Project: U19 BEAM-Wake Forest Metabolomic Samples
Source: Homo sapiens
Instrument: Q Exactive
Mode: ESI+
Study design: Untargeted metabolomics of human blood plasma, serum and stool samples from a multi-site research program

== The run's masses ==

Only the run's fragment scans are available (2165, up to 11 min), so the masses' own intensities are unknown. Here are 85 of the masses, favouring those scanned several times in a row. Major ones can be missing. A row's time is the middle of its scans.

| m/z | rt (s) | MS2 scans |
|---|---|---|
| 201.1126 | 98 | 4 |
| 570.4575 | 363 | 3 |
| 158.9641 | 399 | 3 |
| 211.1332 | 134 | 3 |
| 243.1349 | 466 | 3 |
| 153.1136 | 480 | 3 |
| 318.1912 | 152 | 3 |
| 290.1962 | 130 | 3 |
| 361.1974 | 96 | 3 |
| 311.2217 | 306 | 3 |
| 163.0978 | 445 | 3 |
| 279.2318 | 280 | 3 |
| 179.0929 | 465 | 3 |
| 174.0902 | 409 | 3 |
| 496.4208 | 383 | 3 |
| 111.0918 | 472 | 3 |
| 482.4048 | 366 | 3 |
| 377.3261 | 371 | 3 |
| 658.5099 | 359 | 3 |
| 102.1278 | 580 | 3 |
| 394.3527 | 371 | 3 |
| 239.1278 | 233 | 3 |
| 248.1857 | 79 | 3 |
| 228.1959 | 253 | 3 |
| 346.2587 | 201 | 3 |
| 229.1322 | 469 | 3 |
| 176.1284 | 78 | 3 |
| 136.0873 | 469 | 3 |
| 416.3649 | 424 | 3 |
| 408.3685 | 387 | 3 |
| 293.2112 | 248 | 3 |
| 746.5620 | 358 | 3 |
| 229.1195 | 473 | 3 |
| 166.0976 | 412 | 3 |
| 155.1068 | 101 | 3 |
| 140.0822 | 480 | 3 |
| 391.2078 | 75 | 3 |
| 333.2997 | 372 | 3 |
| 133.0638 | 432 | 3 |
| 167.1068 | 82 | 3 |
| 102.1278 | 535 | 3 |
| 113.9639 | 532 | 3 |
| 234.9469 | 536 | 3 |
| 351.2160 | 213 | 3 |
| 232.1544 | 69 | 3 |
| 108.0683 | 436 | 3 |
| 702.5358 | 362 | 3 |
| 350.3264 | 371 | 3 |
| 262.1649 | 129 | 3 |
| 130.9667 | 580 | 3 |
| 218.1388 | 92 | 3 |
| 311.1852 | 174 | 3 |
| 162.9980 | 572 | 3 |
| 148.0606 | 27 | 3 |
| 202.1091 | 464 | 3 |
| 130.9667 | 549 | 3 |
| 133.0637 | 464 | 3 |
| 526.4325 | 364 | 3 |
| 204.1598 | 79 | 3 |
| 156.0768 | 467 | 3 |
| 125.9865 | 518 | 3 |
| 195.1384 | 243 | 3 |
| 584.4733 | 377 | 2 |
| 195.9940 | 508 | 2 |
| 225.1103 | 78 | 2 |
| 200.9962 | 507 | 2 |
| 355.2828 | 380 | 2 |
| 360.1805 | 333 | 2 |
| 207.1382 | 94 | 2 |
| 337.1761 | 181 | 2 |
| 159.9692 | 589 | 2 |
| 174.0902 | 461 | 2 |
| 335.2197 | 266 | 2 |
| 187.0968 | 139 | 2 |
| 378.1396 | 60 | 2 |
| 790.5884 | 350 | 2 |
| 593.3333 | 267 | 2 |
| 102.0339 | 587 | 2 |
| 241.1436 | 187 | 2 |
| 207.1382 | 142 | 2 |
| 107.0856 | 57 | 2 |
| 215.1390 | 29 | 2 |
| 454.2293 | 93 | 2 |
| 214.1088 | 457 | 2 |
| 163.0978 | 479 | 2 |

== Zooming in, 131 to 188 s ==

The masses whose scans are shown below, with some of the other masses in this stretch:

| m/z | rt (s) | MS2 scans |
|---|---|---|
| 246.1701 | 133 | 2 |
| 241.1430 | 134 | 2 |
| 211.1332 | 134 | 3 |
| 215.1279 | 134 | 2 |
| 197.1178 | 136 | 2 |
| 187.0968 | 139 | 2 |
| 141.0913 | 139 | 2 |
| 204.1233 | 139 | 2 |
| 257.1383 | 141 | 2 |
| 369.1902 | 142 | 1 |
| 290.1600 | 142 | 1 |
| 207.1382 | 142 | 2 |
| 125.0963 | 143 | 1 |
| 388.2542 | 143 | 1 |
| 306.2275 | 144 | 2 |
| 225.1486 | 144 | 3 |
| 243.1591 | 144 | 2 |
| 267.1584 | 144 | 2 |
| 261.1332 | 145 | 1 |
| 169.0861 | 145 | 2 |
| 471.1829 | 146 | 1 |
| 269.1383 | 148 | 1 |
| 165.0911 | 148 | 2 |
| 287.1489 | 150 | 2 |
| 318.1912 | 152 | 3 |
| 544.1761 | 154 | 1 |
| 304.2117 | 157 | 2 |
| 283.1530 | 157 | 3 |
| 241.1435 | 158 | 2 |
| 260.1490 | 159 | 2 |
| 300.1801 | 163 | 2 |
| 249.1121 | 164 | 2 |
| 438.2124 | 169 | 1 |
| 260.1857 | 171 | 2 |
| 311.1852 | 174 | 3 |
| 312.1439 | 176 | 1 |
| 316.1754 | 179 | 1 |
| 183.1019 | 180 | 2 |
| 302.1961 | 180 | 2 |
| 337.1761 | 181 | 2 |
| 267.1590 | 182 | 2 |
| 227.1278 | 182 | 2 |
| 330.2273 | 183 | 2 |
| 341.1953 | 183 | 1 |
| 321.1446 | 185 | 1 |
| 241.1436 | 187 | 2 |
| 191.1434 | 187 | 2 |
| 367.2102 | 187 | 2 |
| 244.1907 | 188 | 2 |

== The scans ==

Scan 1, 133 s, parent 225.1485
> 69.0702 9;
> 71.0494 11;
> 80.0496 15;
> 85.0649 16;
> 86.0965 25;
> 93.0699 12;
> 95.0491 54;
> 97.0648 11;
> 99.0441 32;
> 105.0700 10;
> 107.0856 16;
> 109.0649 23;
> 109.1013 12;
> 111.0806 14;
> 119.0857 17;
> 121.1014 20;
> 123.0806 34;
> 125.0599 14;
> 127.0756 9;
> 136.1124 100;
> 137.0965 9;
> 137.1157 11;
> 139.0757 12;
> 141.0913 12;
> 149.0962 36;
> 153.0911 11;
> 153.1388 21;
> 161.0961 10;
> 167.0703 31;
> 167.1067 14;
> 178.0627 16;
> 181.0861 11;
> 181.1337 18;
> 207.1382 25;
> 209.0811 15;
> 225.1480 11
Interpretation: Neutral losses: H2O to 207.1382. Fragments with one fitting formula: 153.1388 C9H17N2+, 153.0911 C9H13O2+, 149.0962 C10H13O+, 141.0913 C8H13O2+, 139.0757 C8H11O2+, 137.0965 C9H13O+, 127.0756 C7H11O2+, 125.0599 C7H9O2+, 123.0806 C8H11O+, 121.1014 C9H13+, 119.0857 C9H11+, 111.0806 C7H11O+, 109.1013 C8H13+, 109.0649 C7H9O+, 107.0856 C8H11+, 105.0700 C8H9+, 99.0441 C5H7O2+, 97.0648 C6H9O+, 95.0491 C6H7O+, 93.0699 C7H9+, 86.0965 C5H12N+, 85.0649 C5H9O+, 71.0494 C4H7O+, 69.0702 C5H9+.

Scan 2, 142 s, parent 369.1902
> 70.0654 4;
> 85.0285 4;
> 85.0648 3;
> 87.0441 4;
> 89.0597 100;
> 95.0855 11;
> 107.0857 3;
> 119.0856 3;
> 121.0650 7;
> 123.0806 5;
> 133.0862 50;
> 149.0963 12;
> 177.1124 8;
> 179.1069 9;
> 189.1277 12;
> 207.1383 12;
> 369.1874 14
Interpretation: Tentative formulas, best first: C19H29O7+, score 0.58. If C19H29O7+: assigned ions: 207.1383 C13H19O2+, 189.1277 C13H17O+, 179.1069 C11H15O2+, 177.1124 C8H17O4+, 149.0963 C10H13O+, 133.0862 C6H13O3+, 123.0806 C8H11O+, 121.0650 C8H9O+, 95.0855 C7H11+, 89.0597 C4H9O2+, 87.0441 C4H7O2+, 85.0285 C4H5O2+. Neutral losses: C6H10O5 to 207.1383, C6H12O6 to 189.1277.

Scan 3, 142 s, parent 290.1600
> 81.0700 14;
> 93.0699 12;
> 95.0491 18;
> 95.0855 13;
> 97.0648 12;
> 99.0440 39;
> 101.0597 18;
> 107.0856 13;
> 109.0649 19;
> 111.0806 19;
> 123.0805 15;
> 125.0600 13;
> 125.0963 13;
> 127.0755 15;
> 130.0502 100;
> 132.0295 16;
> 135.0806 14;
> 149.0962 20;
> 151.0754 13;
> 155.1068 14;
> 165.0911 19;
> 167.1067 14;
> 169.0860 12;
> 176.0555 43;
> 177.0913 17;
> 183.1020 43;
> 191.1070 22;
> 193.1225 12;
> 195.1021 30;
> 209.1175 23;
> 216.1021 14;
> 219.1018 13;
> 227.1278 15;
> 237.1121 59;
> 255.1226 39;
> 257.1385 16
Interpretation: Best ion formula, uncertain: C13H24NO6+. Confidence 0.70.
Annotated peaks: 255.1226: C13H19O5+ (H2O + NH3 lost); 237.1121: C13H17O4+ (2 H2O + NH3 lost); 227.1278: C12H19O4+ (CH5NO2 lost); 219.1018: C13H15O3+; 209.1175: C12H17O3+; 195.1021: C11H15O3+; 193.1225: C12H17O2+; 191.1070: C12H15O2+; 183.1020: C10H15O3+; 177.0913: C11H13O2+; 176.0555: C6H10NO5+; 169.0860: C9H13O3+; 167.1067: C10H15O2+; 165.0911: C10H13O2+; 155.1068: C9H15O2+; 151.0754: C9H11O2+; 149.0962: C10H13O+; 135.0806: C9H11O+; 127.0755: C7H11O2+; 125.0963: C8H13O+; 125.0600: C7H9O2+; 123.0805: C8H11O+; 111.0806: C7H11O+; 109.0649: C7H9O+; 107.0856: C8H11+; 101.0597: C5H9O2+; 99.0440: C5H7O2+; 97.0648: C6H9O+; 95.0855: C7H11+; 95.0491: C6H7O+; 93.0699: C7H9+; 81.0700: C6H9+

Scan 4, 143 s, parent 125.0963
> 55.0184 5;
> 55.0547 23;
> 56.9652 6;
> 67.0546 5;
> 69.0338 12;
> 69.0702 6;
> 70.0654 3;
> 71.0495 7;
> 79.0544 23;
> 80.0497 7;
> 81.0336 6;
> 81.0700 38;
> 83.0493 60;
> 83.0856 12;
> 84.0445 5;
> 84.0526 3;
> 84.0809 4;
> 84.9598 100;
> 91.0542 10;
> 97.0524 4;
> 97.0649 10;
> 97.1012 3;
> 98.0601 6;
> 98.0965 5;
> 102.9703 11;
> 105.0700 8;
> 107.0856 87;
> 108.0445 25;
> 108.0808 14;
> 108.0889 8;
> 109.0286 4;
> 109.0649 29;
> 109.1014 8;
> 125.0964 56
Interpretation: C8H13O+; most likely C8H12O as [M+H]+. No structure assigned. Confidence 0.80.
Annotated peaks: 125.0964: C8H13O+ precursor; 109.0649: C7H9O+ (CH4 lost); 107.0856: C8H11+ (H2O lost); 97.0649: C6H9O+ (C2H4 lost); 91.0542: C7H7+; 83.0856: C6H11+ (C2H2O lost); 83.0493: C5H7O+ (C3H6 lost); 81.0700: C6H9+ (C2H4O lost); 81.0336: C5H5O+ (C3H8 lost); 79.0544: C6H7+ (C2H6O lost); 71.0495: C4H7O+ (C4H6 lost); 69.0702: C5H9+ (C3H4O lost); 69.0338: C4H5O+ (C4H8 lost); 67.0546: C5H7+ (C3H6O lost); 55.0547: C4H7+ (C4H6O lost); 55.0184: C3H3O+ (C5H10 lost)
Ranked candidates for C8H12O [M+H]+: 3-propan-2-ylidenecyclopentan-1-one, CC(C)=C1CCC(=O)C1, p=0.05; 3,5-Dimethyl-2-cyclohexen-1-one, CC1=CC(=O)CC(C)C1, p=0.04; 2,4-dimethylcyclohex-2-en-1-one, CC1=CC(C)CCC1=O, p=0.04; 1-(5-methylcyclopenten-1-yl)ethanone, CC(=O)C1=CCCC1C, p=0.03; 2,3-Dimethyl-2-cyclohexen-1-one, CC1=C(C)C(=O)CCC1, p=0.03; not listed, p=0.81

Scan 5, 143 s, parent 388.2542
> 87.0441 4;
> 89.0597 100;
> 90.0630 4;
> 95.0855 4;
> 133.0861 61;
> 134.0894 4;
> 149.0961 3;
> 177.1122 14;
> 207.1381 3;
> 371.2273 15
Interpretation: [M+NH4]+ of C16H34O9, probably Octaethylene glycol, OCCOCCOCCOCCOCCOCCOCCOCCO. Confidence 0.74.
Annotated peaks: 371.2273: C16H35O9+ (NH3 lost); 177.1122: C8H17O4+ (*CCOCCOCCOCCO); 133.0861: C6H13O3+ (*CCOCCOCCO); 89.0597: C4H9O2+ (*CCOCCO)
Ranked candidates for C16H34O9 [M+NH4]+: Octaethylene glycol, OCCOCCOCCOCCOCCOCCOCCOCCO, p=0.74; not listed, p=0.26

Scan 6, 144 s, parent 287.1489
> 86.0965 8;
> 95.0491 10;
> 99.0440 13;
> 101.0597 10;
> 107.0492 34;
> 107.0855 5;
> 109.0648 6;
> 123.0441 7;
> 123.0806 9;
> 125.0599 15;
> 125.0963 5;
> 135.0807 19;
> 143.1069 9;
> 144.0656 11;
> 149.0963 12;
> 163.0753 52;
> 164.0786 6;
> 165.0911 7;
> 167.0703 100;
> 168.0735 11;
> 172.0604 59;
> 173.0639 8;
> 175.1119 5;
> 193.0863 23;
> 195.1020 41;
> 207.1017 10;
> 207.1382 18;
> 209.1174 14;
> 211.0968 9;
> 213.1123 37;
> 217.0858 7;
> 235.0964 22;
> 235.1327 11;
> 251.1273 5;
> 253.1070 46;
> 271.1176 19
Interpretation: C14H23O6+; most likely C14H22O6 as [M+H]+. No structure assigned. Confidence 0.79.
Annotated peaks: 271.1176: C13H19O6+ (CH4 lost); 253.1070: C13H17O5+; 251.1273: C14H19O4+ (2 H2O lost); 235.0964: C13H15O4+; 217.0858: C13H13O3+; 213.1123: C11H17O4+ (C3H6O2 lost); 211.0968: C11H15O4+ (C3H8O2 lost); 209.1174: C12H17O3+ (C2H6O3 lost); 207.1382: C13H19O2+ (CH4O4 lost); 207.1017: C12H15O3+; 195.1020: C11H15O3+ (C3H8O3 lost); 193.0863: C11H13O3+; 175.1119: C12H15O+; 167.0703: C9H11O3+; 165.0911: C10H13O2+; 149.0963: C10H13O+; 143.1069: C8H15O2+; 135.0807: C9H11O+; 125.0963: C8H13O+; 125.0599: C7H9O2+; 123.0806: C8H11O+; 123.0441: C7H7O2+; 109.0648: C7H9O+; 107.0855: C8H11+; 107.0492: C7H7O+; 101.0597: C5H9O2+; 99.0440: C5H7O2+; 95.0491: C6H7O+
Ranked candidates for C14H22O6 [M+H]+: COc1cc(CCCO)cc(OC)c1OC(CO)CO, p=0.29; not listed, p=0.71

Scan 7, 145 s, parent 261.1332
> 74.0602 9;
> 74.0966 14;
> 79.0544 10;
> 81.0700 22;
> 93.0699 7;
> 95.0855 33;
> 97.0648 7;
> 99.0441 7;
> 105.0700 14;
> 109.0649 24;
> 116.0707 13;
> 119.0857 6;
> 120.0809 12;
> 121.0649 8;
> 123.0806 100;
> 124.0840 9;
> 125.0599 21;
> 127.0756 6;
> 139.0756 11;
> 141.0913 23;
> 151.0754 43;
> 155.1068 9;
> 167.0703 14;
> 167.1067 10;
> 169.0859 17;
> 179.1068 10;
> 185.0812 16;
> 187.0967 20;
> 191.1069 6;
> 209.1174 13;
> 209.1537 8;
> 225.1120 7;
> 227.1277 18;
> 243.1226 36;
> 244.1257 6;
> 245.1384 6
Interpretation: Formula C12H20O6 ([M+H]+), rings plus double bonds: 3. No structure assigned.
Annotated peaks: 243.1226: C12H19O5+ (H2O lost); 225.1120: C12H17O4+ (2 H2O lost); 187.0967: C9H15O4+ (C3H6O2 lost); 185.0812: C9H13O4+ (C3H8O2 lost); 179.1068: C11H15O2+; 169.0859: C9H13O3+ (C3H8O3 lost); 167.1067: C10H15O2+ (C2H6O4 lost); 167.0703: C9H11O3+; 155.1068: C9H15O2+; 151.0754: C9H11O2+; 141.0913: C8H13O2+; 139.0756: C8H11O2+; 127.0756: C7H11O2+; 125.0599: C7H9O2+; 123.0806: C8H11O+; 121.0649: C8H9O+; 119.0857: C9H11+; 109.0649: C7H9O+; 105.0700: C8H9+; 99.0441: C5H7O2+; 97.0648: C6H9O+; 95.0855: C7H11+; 93.0699: C7H9+; 81.0700: C6H9+; 79.0544: C6H7+

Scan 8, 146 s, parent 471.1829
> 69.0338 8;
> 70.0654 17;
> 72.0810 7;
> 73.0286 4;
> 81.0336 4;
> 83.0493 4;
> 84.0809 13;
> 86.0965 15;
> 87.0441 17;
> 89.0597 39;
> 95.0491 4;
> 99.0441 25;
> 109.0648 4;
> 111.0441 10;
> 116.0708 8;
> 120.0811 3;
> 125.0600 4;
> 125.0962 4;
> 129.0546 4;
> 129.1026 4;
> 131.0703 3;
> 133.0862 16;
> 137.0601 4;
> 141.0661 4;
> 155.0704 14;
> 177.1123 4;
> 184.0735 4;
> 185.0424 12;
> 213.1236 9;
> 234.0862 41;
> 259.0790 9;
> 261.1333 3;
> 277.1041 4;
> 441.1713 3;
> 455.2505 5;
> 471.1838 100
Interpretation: Fragments with one fitting formula: 155.0704 C8H11O3+, 141.0661 C6H9N2O2+, 137.0601 C8H9O2+, 133.0862 C6H13O3+, 131.0703 C6H11O3+, 129.1026 C6H13N2O+, 129.0546 C6H9O3+, 125.0962 C8H13O+, 125.0600 C7H9O2+, 120.0811 C8H10N+, 116.0708 C5H10NO2+, 111.0441 C6H7O2+, 109.0648 C7H9O+, 99.0441 C5H7O2+, 95.0491 C6H7O+, 89.0597 C4H9O2+, 87.0441 C4H7O2+, 86.0965 C5H12N+, 84.0809 C5H10N+, 83.0493 C5H7O+, 81.0336 C5H5O+, 73.0286 C3H5O2+, 72.0810 C4H10N+, 70.0654 C4H8N+, 69.0338 C4H5O+.

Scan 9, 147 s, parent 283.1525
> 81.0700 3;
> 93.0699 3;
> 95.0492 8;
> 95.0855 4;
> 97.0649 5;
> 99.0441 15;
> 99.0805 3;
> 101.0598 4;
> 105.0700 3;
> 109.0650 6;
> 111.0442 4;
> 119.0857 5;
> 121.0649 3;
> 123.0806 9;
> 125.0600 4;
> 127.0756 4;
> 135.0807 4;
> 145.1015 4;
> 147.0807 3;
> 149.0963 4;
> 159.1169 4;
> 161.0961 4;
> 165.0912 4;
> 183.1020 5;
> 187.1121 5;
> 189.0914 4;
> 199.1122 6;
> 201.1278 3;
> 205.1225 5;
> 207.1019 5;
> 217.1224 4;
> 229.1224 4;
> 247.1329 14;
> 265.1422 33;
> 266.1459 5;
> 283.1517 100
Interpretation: Neutral losses: H2O to 265.1422. Fragments with one fitting formula: 165.0912 C10H13O2+, 159.1169 C12H15+, 149.0963 C10H13O+, 145.1015 C11H13+, 135.0807 C9H11O+, 127.0756 C7H11O2+, 125.0600 C7H9O2+, 123.0806 C8H11O+, 121.0649 C8H9O+, 119.0857 C9H11+, 111.0442 C6H7O2+, 109.0650 C7H9O+, 105.0700 C8H9+, 101.0598 C5H9O2+, 99.0805 C6H11O+, 99.0441 C5H7O2+, 97.0649 C6H9O+, 95.0855 C7H11+, 95.0492 C6H7O+, 93.0699 C7H9+, 81.0700 C6H9+.

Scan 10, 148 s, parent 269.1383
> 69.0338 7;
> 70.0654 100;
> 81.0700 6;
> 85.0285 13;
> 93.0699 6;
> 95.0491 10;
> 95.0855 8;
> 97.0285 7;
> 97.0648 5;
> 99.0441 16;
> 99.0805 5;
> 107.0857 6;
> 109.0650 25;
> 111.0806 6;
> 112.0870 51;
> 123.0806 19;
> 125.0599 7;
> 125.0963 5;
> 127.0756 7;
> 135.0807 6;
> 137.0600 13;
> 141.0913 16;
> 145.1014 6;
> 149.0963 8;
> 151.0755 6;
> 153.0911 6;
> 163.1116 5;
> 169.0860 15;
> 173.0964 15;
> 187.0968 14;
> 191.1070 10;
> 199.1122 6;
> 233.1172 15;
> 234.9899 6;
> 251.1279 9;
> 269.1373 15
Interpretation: Neutral losses: 2 H2O to 233.1172, C6H10O4 to 123.0806. Fragments with one fitting formula: 163.1116 C11H15O+, 153.0911 C9H13O2+, 151.0755 C9H11O2+, 149.0963 C10H13O+, 145.1014 C11H13+, 141.0913 C8H13O2+, 137.0600 C8H9O2+, 135.0807 C9H11O+, 127.0756 C7H11O2+, 125.0963 C8H13O+, 125.0599 C7H9O2+, 123.0806 C8H11O+, 112.0870 C5H10N3+, 111.0806 C7H11O+, 109.0650 C7H9O+, 107.0857 C8H11+, 99.0805 C6H11O+, 99.0441 C5H7O2+, 97.0648 C6H9O+, 97.0285 C5H5O2+, 95.0855 C7H11+, 95.0491 C6H7O+, 93.0699 C7H9+, 85.0285 C4H5O2+, 81.0700 C6H9+, 70.0654 C4H8N+, 69.0338 C4H5O+.

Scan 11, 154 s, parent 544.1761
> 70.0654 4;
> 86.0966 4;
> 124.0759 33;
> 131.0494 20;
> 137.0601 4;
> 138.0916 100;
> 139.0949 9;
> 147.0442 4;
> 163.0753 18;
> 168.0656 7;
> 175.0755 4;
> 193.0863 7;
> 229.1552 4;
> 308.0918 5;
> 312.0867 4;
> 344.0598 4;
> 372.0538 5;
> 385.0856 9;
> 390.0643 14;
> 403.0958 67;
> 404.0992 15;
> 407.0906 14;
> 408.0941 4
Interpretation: Fragments with one fitting formula: 168.0656 C8H10NO3+, 138.0916 C8H12NO+, 124.0759 C7H10NO+.

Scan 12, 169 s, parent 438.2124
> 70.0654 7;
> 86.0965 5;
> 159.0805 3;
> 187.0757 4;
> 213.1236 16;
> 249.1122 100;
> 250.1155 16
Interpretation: [M+NH4]+ of C22H28O8, probably Lyoniresinol, COc1cc(C2c3c(cc(OC)c(O)c3OC)CC(CO)C2CO)cc(OC)c1O. Confidence 0.76.
Annotated peaks: 249.1122: C14H17O4+; 187.0757: C12H11O2+
Ranked candidates for C22H28O8 [M+NH4]+: Lyoniresinol, COc1cc(C2c3c(cc(OC)c(O)c3OC)CC(CO)C2CO)cc(OC)c1O, p=0.76; COc1cc(C2c3c(cc(OC)c(OC)c3O)CC(CO)C2CO)cc(OC)c1O, p=0.05; not listed, p=0.19

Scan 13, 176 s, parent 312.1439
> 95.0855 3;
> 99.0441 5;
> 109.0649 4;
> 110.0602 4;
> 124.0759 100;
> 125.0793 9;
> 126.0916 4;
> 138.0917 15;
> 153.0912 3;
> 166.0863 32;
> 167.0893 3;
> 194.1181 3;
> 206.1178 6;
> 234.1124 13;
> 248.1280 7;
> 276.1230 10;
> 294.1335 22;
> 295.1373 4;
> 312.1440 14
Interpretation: Ion formula C15H22NO6+; adduct and structure open. Confidence 0.99.
Annotated peaks: 312.1440: C15H22NO6+ precursor; 294.1335: C15H20NO5+ (H2O lost); 276.1230: C15H18NO4+ (2 H2O lost); 248.1280: C14H18NO3+ (CH2O2 + H2O lost); 234.1124: C13H16NO3+ (C2H6O3 lost); 206.1178: C12H16NO2+; 166.0863: C9H12NO2+; 138.0917: C8H12NO+; 124.0759: C7H10NO+; 99.0441: C5H7O2+

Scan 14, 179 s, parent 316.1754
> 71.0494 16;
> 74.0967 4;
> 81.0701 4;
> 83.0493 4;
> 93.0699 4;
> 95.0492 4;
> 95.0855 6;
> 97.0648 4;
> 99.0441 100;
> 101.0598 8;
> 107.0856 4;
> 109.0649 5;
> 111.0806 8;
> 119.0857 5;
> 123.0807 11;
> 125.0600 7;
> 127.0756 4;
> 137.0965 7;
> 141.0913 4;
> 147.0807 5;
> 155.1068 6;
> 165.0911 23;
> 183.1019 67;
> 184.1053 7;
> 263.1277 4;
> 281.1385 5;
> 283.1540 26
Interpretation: C15H26NO6+; most likely C15H22O6 as [M+NH4]+. No structure assigned. Confidence 0.98.
Annotated peaks: 281.1385: C15H21O5+ (H2O + NH3 lost); 183.1019: C10H15O3+; 165.0911: C10H13O2+; 155.1068: C9H15O2+; 147.0807: C10H11O+; 137.0965: C9H13O+; 125.0600: C7H9O2+; 123.0807: C8H11O+; 119.0857: C9H11+; 111.0806: C7H11O+; 109.0649: C7H9O+; 107.0856: C8H11+; 101.0598: C5H9O2+; 99.0441: C5H7O2+; 97.0648: C6H9O+; 95.0855: C7H11+; 93.0699: C7H9+; 71.0494: C4H7O+

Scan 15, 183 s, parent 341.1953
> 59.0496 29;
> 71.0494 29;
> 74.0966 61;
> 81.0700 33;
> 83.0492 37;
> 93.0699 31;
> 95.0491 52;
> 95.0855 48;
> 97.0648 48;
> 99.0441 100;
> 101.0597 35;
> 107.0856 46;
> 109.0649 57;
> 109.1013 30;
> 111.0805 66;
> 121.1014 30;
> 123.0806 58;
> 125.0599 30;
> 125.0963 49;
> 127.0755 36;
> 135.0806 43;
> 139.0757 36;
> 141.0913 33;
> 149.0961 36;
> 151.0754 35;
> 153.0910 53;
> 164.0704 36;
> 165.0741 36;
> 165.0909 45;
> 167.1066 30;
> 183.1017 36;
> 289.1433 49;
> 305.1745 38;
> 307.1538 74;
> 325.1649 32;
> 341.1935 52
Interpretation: Neutral losses: 2 H2O to 305.1745. Fragments with one fitting formula: 149.0961 C10H13O+, 141.0913 C8H13O2+, 139.0757 C8H11O2+, 135.0806 C9H11O+, 127.0755 C7H11O2+, 125.0963 C8H13O+, 125.0599 C7H9O2+, 123.0806 C8H11O+, 121.1014 C9H13+, 111.0805 C7H11O+, 109.1013 C8H13+, 109.0649 C7H9O+, 107.0856 C8H11+, 101.0597 C5H9O2+, 99.0441 C5H7O2+, 97.0648 C6H9O+, 95.0855 C7H11+, 95.0491 C6H7O+, 93.0699 C7H9+, 83.0492 C5H7O+, 81.0700 C6H9+, 74.0966 C4H12N+, 71.0494 C4H7O+, 59.0496 C3H7O+.

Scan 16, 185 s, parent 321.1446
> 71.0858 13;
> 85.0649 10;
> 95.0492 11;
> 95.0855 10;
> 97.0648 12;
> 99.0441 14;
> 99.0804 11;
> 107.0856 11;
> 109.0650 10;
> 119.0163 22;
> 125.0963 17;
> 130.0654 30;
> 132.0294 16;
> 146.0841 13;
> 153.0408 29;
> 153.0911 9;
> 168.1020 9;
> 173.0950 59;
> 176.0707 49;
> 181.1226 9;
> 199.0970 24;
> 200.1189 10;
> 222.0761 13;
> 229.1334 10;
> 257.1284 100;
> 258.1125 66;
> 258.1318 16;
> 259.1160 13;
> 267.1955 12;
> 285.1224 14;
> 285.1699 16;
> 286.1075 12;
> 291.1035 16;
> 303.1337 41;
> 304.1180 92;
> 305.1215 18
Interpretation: C16H21N2O5+; most likely C16H20N2O5 as [M+H]+. No structure assigned. Confidence 0.77.
Annotated peaks: 304.1180: C16H18NO5+ (NH3 lost); 303.1337: C16H19N2O4+ (H2O lost); 286.1075: C16H16NO4+ (H2O + NH3 lost); 258.1125: C15H16NO3+ (CH5NO2 lost); 257.1284: C15H17N2O2+ (CH2O2 + H2O lost); 229.1334: C14H17N2O+ (C2H4O4 lost); 222.0761: C11H12NO4+ (C5H9NO lost); 200.1189: C14H16O+•; 199.0970: C10H15O4+; 181.1226: C11H17O2+; 176.0707: C10H10NO2+; 168.1020: C9H14NO2+; 153.0911: C9H13O2+; 146.0841: C9H10N2+•; 132.0294: C4H6NO4+; 130.0654: C9H8N+; 125.0963: C8H13O+; 109.0650: C7H9O+; 107.0856: C8H11+; 99.0804: C6H11O+; 99.0441: C5H7O2+; 97.0648: C6H9O+; 95.0855: C7H11+; 95.0492: C6H7O+; 85.0649: C5H9O+; 71.0858: C5H11+

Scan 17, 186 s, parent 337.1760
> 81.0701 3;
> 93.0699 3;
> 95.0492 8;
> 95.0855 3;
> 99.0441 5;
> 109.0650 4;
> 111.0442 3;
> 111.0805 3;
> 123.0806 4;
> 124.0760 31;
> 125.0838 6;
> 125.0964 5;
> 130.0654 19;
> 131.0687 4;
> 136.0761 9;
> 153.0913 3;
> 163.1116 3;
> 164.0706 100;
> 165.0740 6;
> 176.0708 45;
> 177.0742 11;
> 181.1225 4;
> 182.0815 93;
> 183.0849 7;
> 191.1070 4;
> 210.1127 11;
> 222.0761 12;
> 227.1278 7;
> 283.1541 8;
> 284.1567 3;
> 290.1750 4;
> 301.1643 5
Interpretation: Best ion formula, uncertain: C17H25N2O5+. A better scan would help confirm this. Confidence 0.70.
Annotated peaks: 283.1541: C15H23O5+ (C2H2N2 lost); 227.1278: C12H19O4+; 222.0761: C11H12NO4+; 210.1127: C11H16NO3+; 191.1070: C12H15O2+; 182.0815: C9H12NO3+; 181.1225: C11H17O2+; 176.0708: C10H10NO2+; 164.0706: C9H10NO2+; 136.0761: C8H10NO+; 130.0654: C9H8N+; 125.0964: C8H13O+; 124.0760: C7H10NO+; 109.0650: C7H9O+; 99.0441: C5H7O2+; 95.0492: C6H7O+

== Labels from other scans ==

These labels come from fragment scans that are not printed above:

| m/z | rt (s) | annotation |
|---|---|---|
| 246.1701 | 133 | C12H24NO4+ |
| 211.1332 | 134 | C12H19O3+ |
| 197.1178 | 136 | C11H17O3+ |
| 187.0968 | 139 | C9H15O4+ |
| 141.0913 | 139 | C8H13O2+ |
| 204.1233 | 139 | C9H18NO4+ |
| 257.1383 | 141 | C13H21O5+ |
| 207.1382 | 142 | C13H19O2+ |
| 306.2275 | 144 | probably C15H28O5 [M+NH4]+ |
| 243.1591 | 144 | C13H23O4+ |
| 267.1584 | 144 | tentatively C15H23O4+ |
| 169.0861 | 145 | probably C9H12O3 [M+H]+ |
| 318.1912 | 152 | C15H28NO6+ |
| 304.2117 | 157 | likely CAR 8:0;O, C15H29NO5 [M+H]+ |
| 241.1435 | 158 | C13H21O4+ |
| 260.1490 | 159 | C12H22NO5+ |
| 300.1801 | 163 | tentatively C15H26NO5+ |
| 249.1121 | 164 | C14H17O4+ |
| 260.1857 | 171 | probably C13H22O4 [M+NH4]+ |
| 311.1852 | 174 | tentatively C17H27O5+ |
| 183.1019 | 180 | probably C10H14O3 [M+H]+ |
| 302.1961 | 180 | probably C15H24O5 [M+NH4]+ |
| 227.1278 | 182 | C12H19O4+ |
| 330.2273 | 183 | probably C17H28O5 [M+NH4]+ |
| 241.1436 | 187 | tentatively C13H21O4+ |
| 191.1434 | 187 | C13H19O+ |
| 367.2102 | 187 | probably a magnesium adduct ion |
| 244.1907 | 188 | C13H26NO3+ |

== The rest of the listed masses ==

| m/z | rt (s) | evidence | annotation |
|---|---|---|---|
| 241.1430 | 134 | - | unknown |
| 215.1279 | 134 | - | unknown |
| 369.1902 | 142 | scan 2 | unknown |
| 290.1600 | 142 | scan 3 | tentatively C13H24NO6+ |
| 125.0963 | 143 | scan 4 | probably C8H12O [M+H]+ |
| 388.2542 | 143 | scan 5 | likely Octaethylene glycol, C16H34O9 [M+NH4]+, usually a lab contaminant |
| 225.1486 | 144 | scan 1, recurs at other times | unknown (perhaps background, or a peak's tail) |
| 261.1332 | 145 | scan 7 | probably C12H20O6 [M+H]+ |
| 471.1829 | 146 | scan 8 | unknown |
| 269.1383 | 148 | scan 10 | unknown |
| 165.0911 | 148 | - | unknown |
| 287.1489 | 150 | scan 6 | probably C14H22O6 [M+H]+ |
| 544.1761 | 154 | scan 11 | unknown |
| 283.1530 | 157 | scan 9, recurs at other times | unknown (perhaps background, or a peak's tail) |
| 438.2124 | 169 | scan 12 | likely Lyoniresinol, C22H28O8 [M+NH4]+ |
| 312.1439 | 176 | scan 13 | C15H22NO6+ |
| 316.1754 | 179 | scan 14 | probably C15H22O6 [M+NH4]+ |
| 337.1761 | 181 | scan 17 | tentatively C17H25N2O5+ |
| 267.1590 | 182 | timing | probably [M+H-H2O]+ of the molecule that gives 302.1961 (C15H24O5) |
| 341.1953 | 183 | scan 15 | unknown |
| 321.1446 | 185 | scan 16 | probably C16H20N2O5 [M+H]+ |

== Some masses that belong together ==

- At 180 s, 2 masses probably come from one molecule, C15H24O5: 302.1961 [M+NH4]+ and 267.1590 [M+H-H2O]+.